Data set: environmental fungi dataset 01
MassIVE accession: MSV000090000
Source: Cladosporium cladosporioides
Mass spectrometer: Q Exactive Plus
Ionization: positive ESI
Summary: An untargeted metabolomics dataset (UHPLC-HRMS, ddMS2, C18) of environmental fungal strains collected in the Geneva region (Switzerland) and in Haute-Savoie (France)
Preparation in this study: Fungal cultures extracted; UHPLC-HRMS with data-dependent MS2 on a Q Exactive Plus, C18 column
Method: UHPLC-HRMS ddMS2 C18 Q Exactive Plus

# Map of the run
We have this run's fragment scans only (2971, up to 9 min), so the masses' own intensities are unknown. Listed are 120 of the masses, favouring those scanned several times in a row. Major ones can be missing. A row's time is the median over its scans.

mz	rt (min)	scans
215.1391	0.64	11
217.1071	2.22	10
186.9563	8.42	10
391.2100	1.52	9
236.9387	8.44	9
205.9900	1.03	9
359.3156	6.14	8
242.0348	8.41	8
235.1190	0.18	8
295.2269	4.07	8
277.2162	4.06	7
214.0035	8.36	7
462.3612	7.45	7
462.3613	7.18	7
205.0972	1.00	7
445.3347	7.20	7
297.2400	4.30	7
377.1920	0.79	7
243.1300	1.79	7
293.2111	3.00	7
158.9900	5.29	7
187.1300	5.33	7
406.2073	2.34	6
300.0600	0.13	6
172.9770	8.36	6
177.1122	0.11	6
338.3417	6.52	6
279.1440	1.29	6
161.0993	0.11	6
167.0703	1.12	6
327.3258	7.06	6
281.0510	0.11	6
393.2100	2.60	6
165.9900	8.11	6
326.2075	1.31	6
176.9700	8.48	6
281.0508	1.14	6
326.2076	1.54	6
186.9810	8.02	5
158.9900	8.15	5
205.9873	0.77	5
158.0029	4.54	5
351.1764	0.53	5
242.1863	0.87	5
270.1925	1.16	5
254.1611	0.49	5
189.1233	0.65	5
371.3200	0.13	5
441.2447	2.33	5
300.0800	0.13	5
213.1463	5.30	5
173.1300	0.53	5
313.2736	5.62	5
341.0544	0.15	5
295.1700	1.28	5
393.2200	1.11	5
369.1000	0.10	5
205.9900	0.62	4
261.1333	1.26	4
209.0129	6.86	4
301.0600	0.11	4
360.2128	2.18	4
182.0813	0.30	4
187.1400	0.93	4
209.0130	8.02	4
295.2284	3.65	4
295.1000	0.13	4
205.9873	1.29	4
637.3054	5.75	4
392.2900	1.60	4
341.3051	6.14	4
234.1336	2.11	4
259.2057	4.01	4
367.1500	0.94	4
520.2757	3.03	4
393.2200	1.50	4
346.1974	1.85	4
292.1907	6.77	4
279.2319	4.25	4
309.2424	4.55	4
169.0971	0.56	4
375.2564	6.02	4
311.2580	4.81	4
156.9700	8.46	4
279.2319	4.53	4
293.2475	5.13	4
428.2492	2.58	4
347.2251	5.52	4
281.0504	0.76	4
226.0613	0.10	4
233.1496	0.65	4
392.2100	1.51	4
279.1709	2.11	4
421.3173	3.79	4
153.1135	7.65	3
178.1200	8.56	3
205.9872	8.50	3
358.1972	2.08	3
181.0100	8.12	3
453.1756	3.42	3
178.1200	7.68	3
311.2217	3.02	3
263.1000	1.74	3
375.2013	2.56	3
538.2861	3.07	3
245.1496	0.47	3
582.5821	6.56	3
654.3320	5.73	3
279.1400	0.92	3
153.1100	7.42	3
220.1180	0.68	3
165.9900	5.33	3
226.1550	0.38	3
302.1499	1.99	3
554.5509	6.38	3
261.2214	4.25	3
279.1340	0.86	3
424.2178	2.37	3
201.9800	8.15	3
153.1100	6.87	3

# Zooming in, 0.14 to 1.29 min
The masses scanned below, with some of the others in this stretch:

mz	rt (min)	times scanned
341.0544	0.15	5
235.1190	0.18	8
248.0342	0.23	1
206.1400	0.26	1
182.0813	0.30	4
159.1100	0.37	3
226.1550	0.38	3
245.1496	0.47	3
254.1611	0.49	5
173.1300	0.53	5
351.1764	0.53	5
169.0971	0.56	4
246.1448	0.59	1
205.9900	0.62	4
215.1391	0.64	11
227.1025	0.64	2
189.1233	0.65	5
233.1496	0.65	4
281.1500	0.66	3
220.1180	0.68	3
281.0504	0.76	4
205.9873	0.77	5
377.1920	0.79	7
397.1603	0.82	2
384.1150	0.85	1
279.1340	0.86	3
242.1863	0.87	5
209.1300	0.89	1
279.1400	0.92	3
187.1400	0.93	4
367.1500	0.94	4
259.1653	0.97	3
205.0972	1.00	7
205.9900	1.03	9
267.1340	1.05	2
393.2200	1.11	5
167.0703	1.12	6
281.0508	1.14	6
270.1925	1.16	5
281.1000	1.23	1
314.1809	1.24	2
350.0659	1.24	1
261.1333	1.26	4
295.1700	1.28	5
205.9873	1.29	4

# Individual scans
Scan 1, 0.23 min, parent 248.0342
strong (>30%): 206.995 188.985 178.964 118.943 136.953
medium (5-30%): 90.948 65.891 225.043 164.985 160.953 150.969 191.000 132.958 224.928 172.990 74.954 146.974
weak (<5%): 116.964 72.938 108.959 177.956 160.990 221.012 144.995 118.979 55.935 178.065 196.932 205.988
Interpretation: Reads as inorganic or metal-containing ion. Estimated probability 0.80.

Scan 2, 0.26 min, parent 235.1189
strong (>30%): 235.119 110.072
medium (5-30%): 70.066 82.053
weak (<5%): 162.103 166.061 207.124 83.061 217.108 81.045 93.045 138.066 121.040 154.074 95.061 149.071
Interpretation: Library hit: Cyclo(his-pro); C11H14N4O2; [M+H]+; O=C1NC(Cc2cnc[nH]2)C(=O)N2CCCC12.
Fragment ions: 70.066 C4H8N+; 81.045 C4H5N2+; 83.061 C4H7N2+; 93.045 C5H5N2+; 95.061 C5H7N2+; 110.072 C5H8N3+; 121.040 C6H5N2O+; 138.066 C6H8N3O+ (C5H7NO lost); 149.071 C8H9N2O+ (C3H6N2O lost); 162.103 C9H12N3+ (C2H3NO2 lost); 166.061 C7H8N3O2+ (C4H7N lost); 207.124 C10H15N4O+ (CO lost); 217.108 C11H13N4O+ (H2O lost); 235.119 precursor

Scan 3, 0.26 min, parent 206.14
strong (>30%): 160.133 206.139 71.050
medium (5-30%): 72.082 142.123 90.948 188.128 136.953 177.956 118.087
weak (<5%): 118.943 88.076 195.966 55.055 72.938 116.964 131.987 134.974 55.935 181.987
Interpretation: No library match. No confident formula. Low-mass fragments fit 160.133 C8H18NO2+, 142.123 C8H16NO+, 118.087 C5H12NO2+.

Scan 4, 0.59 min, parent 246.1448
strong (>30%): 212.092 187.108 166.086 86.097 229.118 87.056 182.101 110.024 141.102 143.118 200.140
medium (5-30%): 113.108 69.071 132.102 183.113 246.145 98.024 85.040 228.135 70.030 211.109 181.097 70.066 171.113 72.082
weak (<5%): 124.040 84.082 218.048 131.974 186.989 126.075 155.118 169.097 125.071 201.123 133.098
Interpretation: Level 3: C10H19N3O4 | [M+H]+ | Asparaginyl-Isoleucine or isomer | CCC(C)C(NC(=O)C(N)CC(N)=O)C(=O)O.
Fragment ions: 86.097 C5H12N+; 87.056 C3H7N2O+; 110.024 C5H4NO2+; 113.108 C6H13N2+; 132.102 C6H14NO2+; 141.102 C7H13N2O+; 143.118 C7H15N2O+; 155.118 C8H15N2O+ (C2H5NO3 lost); 166.086 C9H12NO2+; 169.097 C8H13N2O2+ (C2H7NO2 lost); 171.113 C8H15N2O2+ (C2H5NO2 lost); 183.113 C9H15N2O2+ (CH5NO2 lost); 187.108 C8H15N2O3+ (C2H5NO lost); 200.140 C9H18N3O2+ (CH2O2 lost); 201.123 C9H17N2O3+ (CH3NO lost); 211.109 C10H15N2O3+ (H2O + NH3 lost); 228.135 C10H18N3O3+ (H2O lost); 229.118 C10H17N2O4+ (NH3 lost); 246.145 precursor

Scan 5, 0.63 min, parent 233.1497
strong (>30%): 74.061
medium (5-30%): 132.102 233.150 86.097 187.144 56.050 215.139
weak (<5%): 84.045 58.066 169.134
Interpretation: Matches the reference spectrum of Threonylleucine. Formula C10H20N2O4, ion [M+H]+, structure CC(C)CC(NC(=O)C(N)C(C)O)C(=O)O. Isomers are not excluded.
Fragment ions: 56.050 C3H6N+; 58.066 C3H8N+; 74.061 C3H8NO+; 84.045 C4H6NO+; 86.097 C5H12N+; 132.102 C6H14NO2+; 169.134 C9H17N2O+ (CH2O2 + H2O lost); 187.144 C9H19N2O2+ (CH2O2 lost); 215.139 C10H19N2O3+ (H2O lost); 233.150 precursor

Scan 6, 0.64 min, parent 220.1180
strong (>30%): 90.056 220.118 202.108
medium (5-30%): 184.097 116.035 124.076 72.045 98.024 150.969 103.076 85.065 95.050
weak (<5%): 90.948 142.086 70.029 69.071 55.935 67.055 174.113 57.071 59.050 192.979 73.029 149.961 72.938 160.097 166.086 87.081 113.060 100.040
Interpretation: Level 2: pantothenic acid | C9H17NO5 | [M+H]+ | CC(C)(CO)C(O)C(=O)NCCC(=O)O Isomers are not excluded. Belongs to Organooxygen compounds.
Fragment ions: 57.071 C4H9+; 59.050 C3H7O+; 67.055 C5H7+; 69.071 C5H9+; 70.029 C3H4NO+; 72.045 C3H6NO+; 73.029 C3H5O2+; 85.065 C5H9O+; 87.081 C5H11O+; 90.056 C3H8NO2+; 95.050 C6H7O+; 98.024 C4H4NO2+; 100.040 C4H6NO2+; 103.076 C5H11O2+ from *C(O)C(C)(C)CO; 113.060 C6H9O2+; 116.035 C4H6NO3+ from *C(=O)NCCC(=O)O; 124.076 C7H10NO+; 142.086 C7H12NO2+ (C2H6O3 lost); 160.097 C7H14NO3+ from *CNC(=O)C(O)C(C)(C)CO; 166.086 C9H12NO2+ (3 H2O lost); 174.113 C8H16NO3+ (CH2O2 lost); 184.097 C9H14NO3+ (2 H2O lost); 202.108 C9H16NO4+ (H2O lost); 220.118 precursor

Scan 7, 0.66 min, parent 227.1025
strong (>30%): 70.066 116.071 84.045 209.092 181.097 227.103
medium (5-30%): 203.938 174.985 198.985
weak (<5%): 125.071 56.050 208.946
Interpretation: [M+H]+, C10H14N2O4, O=C1CCC(C(=O)N2CCCC2C(=O)O)N1, PyroGlu-Pro [level 2].
Fragment ions: 56.050 C3H6N+; 70.066 C4H8N+ pyrrolinium (proline/pyrrolidine immonium); 84.045 C4H6NO+ from *C1CCC(=O)N1; 116.071 C5H10NO2+; 125.071 C6H9N2O+; 181.097 C9H13N2O2+ (CH2O2 lost); 209.092 C10H13N2O3+ (H2O lost); 227.103 precursor

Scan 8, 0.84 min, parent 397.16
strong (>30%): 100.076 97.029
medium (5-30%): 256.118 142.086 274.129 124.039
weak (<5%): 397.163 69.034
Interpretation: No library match. No confident formula. Low-mass fragments fit 142.086 C7H12NO2+, 124.039 C6H6NO2+, 100.076 C5H10NO+, 97.029 C5H5O2+.

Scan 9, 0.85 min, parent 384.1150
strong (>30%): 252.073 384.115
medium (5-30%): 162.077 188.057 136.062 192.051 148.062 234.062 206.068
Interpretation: [M+H]+ of S-N6-succinyladenosine (C14H17N5O8); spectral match. O=C(O)CC(Nc1ncnc2c1ncn2C1OC(CO)C(O)C1O)C(=O)O. (Purine nucleosides).
Fragment ions: 136.062 C5H6N5+ protonated adenine; 148.062 C6H6N5+; 188.057 C8H6N5O+; 206.068 C8H8N5O2+; 234.062 C9H8N5O3+; 252.073 C9H10N5O4+ from *n1cnc2c(NC(CC(=O)O)C(=O)O)ncnc21; 384.115 precursor

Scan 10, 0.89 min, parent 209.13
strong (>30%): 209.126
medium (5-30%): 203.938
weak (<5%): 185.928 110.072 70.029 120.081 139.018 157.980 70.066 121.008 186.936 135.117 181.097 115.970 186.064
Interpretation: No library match. No confident formula. Low-mass fragments fit 120.081 C8H10N+, 70.029 C3H4NO+.

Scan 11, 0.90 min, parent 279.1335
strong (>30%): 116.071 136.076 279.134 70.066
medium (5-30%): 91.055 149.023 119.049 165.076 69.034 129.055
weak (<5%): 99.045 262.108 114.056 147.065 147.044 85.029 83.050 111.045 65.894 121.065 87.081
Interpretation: Neutral formula C14H18N2O4 ([M+H]+); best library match tyrosyl-proline, SMILES NC(Cc1ccc(O)cc1)C(=O)N1CCCC1C(=O)O. Isomers are not excluded. Belongs to Organic acids and derivatives / Carboxylic acids and derivatives.
Fragment ions: 70.066 C4H8N+ pyrrolinium (proline/pyrrolidine immonium); 91.055 C7H7+ benzyl/tropylium; 114.056 C5H8NO2+ from *N1CCCC1C(=O)O; 116.071 C5H10NO2+ from *N1CCCC1C(=O)O; 119.049 C8H7O+; 121.065 C8H9O+; 136.076 C8H10NO+ tyrosine immonium; 147.044 C9H7O2+; 262.108 C14H16NO4+ (NH3 lost); 279.134 precursor

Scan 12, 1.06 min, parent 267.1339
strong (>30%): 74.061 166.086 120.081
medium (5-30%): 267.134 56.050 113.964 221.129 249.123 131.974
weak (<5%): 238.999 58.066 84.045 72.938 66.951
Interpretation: Putatively H-Thr-Phe-OH (C13H18N2O4, [M+H]+): CC(O)C(N)C(=O)NC(Cc1ccccc1)C(=O)O.
Fragment ions: 56.050 C3H6N+; 58.066 C3H8N+; 74.061 C3H8NO+; 84.045 C4H6NO+; 120.081 C8H10N+ phenylalanine immonium; 166.086 C9H12NO2+ from *NC(Cc1ccccc1)C(=O)O; 221.129 C12H17N2O2+ (CH2O2 lost); 249.123 C13H17N2O3+ (H2O lost); 267.134 precursor

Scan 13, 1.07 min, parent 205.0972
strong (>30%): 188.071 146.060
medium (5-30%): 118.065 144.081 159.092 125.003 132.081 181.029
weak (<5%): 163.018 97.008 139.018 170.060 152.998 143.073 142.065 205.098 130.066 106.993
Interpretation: [M+H]+, C11H12N2O2, O=C(O)C(N)Cc1c[nH]c2ccccc12, Tryptophan [level 2] Alternative with the same formula: O=C(O)CNCc1c[nH]c2ccccc12. Belongs to Organoheterocyclic compounds / Indoles and derivatives.
Fragment ions: 118.065 C8H8N+ (C3H5NO2 lost); 130.066 C9H8N+ (C2H5NO2 lost); 132.081 C9H10N+ (C2H3NO2 lost); 142.065 C10H8N+ (CH5NO2 lost); 144.081 C10H10N+ (CH3NO2 lost); 146.060 C9H8NO+ (C2H5NO lost); 159.092 C10H11N2+ (CH2O2 lost); 170.060 C11H8NO+ (H2O + NH3 lost); 188.071 C11H10NO2+ (NH3 lost); 205.098 precursor

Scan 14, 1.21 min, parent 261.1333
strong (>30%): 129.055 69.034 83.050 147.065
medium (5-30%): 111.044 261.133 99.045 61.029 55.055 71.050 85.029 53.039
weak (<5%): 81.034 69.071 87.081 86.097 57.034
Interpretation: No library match. No confident formula. Low-mass fragments fit 147.065 C6H11O4+, 129.055 C6H9O3+, 111.044 C6H7O2+, 99.045 C5H7O2+.

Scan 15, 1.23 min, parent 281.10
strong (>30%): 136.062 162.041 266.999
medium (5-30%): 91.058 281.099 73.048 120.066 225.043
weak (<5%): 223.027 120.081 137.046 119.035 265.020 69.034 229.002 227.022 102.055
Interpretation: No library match. No confident formula. Low-mass fragments fit 162.041 C6H4N5O+, 136.062 C5H6N5+, 120.066 C4H10NO3+.

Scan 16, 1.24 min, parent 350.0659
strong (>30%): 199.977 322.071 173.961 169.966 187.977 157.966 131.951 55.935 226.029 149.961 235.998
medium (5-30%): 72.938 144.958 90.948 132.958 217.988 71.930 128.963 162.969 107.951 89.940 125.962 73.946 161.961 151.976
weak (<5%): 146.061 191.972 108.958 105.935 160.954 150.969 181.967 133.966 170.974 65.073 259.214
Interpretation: Reads as inorganic or metal-containing ion. Estimated probability 0.80.

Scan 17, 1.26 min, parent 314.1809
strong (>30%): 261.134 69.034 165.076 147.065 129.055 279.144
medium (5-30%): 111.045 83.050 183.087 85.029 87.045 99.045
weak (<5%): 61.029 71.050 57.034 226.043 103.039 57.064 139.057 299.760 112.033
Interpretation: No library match. No confident formula. Low-mass fragments fit 165.076 C6H13O5+, 111.045 C6H7O2+, 99.045 C5H7O2+, 85.029 C4H5O2+, 83.050 C5H7O+.

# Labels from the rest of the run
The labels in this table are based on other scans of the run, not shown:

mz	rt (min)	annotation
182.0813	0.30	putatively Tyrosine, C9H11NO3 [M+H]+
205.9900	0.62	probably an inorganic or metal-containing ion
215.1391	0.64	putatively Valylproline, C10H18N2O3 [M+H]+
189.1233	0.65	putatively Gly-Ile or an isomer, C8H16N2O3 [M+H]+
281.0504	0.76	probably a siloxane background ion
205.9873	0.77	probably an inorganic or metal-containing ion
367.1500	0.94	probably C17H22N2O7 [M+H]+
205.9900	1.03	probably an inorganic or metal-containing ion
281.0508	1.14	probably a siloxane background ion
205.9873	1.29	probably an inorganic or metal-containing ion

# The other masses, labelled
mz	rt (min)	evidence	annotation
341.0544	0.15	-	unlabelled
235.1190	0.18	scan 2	putatively Cyclo(his-pro), C11H14N4O2 [M+H]+
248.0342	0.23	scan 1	probably an inorganic or metal-containing ion
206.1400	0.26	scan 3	unlabelled
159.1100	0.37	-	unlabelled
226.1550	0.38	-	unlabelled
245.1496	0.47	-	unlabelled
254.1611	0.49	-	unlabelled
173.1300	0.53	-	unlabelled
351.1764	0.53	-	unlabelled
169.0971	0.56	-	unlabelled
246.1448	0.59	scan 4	tentatively Asparaginyl-Isoleucine or an isomer, C10H19N3O4 [M+H]+
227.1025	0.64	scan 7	putatively PyroGlu-Pro, C10H14N2O4 [M+H]+
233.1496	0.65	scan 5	putatively Threonylleucine or an isomer, C10H20N2O4 [M+H]+
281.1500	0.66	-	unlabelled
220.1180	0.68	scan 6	putatively pantothenic acid, C9H17NO5 [M+H]+
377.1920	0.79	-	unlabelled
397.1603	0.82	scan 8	unlabelled
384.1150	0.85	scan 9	putatively S-N6-succinyladenosine, C14H17N5O8 [M+H]+
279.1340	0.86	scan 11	putatively tyrosyl-proline, C14H18N2O4 [M+H]+
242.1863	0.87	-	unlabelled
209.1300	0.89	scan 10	unlabelled
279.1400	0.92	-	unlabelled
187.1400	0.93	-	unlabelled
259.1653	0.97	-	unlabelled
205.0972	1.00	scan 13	putatively Tryptophan or an isomer, C11H12N2O2 [M+H]+
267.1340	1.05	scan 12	putatively H-Thr-Phe-OH, C13H18N2O4 [M+H]+
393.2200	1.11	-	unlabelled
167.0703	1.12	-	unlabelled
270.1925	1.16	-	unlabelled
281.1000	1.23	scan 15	unlabelled
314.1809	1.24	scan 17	unlabelled
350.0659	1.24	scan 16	probably an inorganic or metal-containing ion
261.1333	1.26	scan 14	unlabelled
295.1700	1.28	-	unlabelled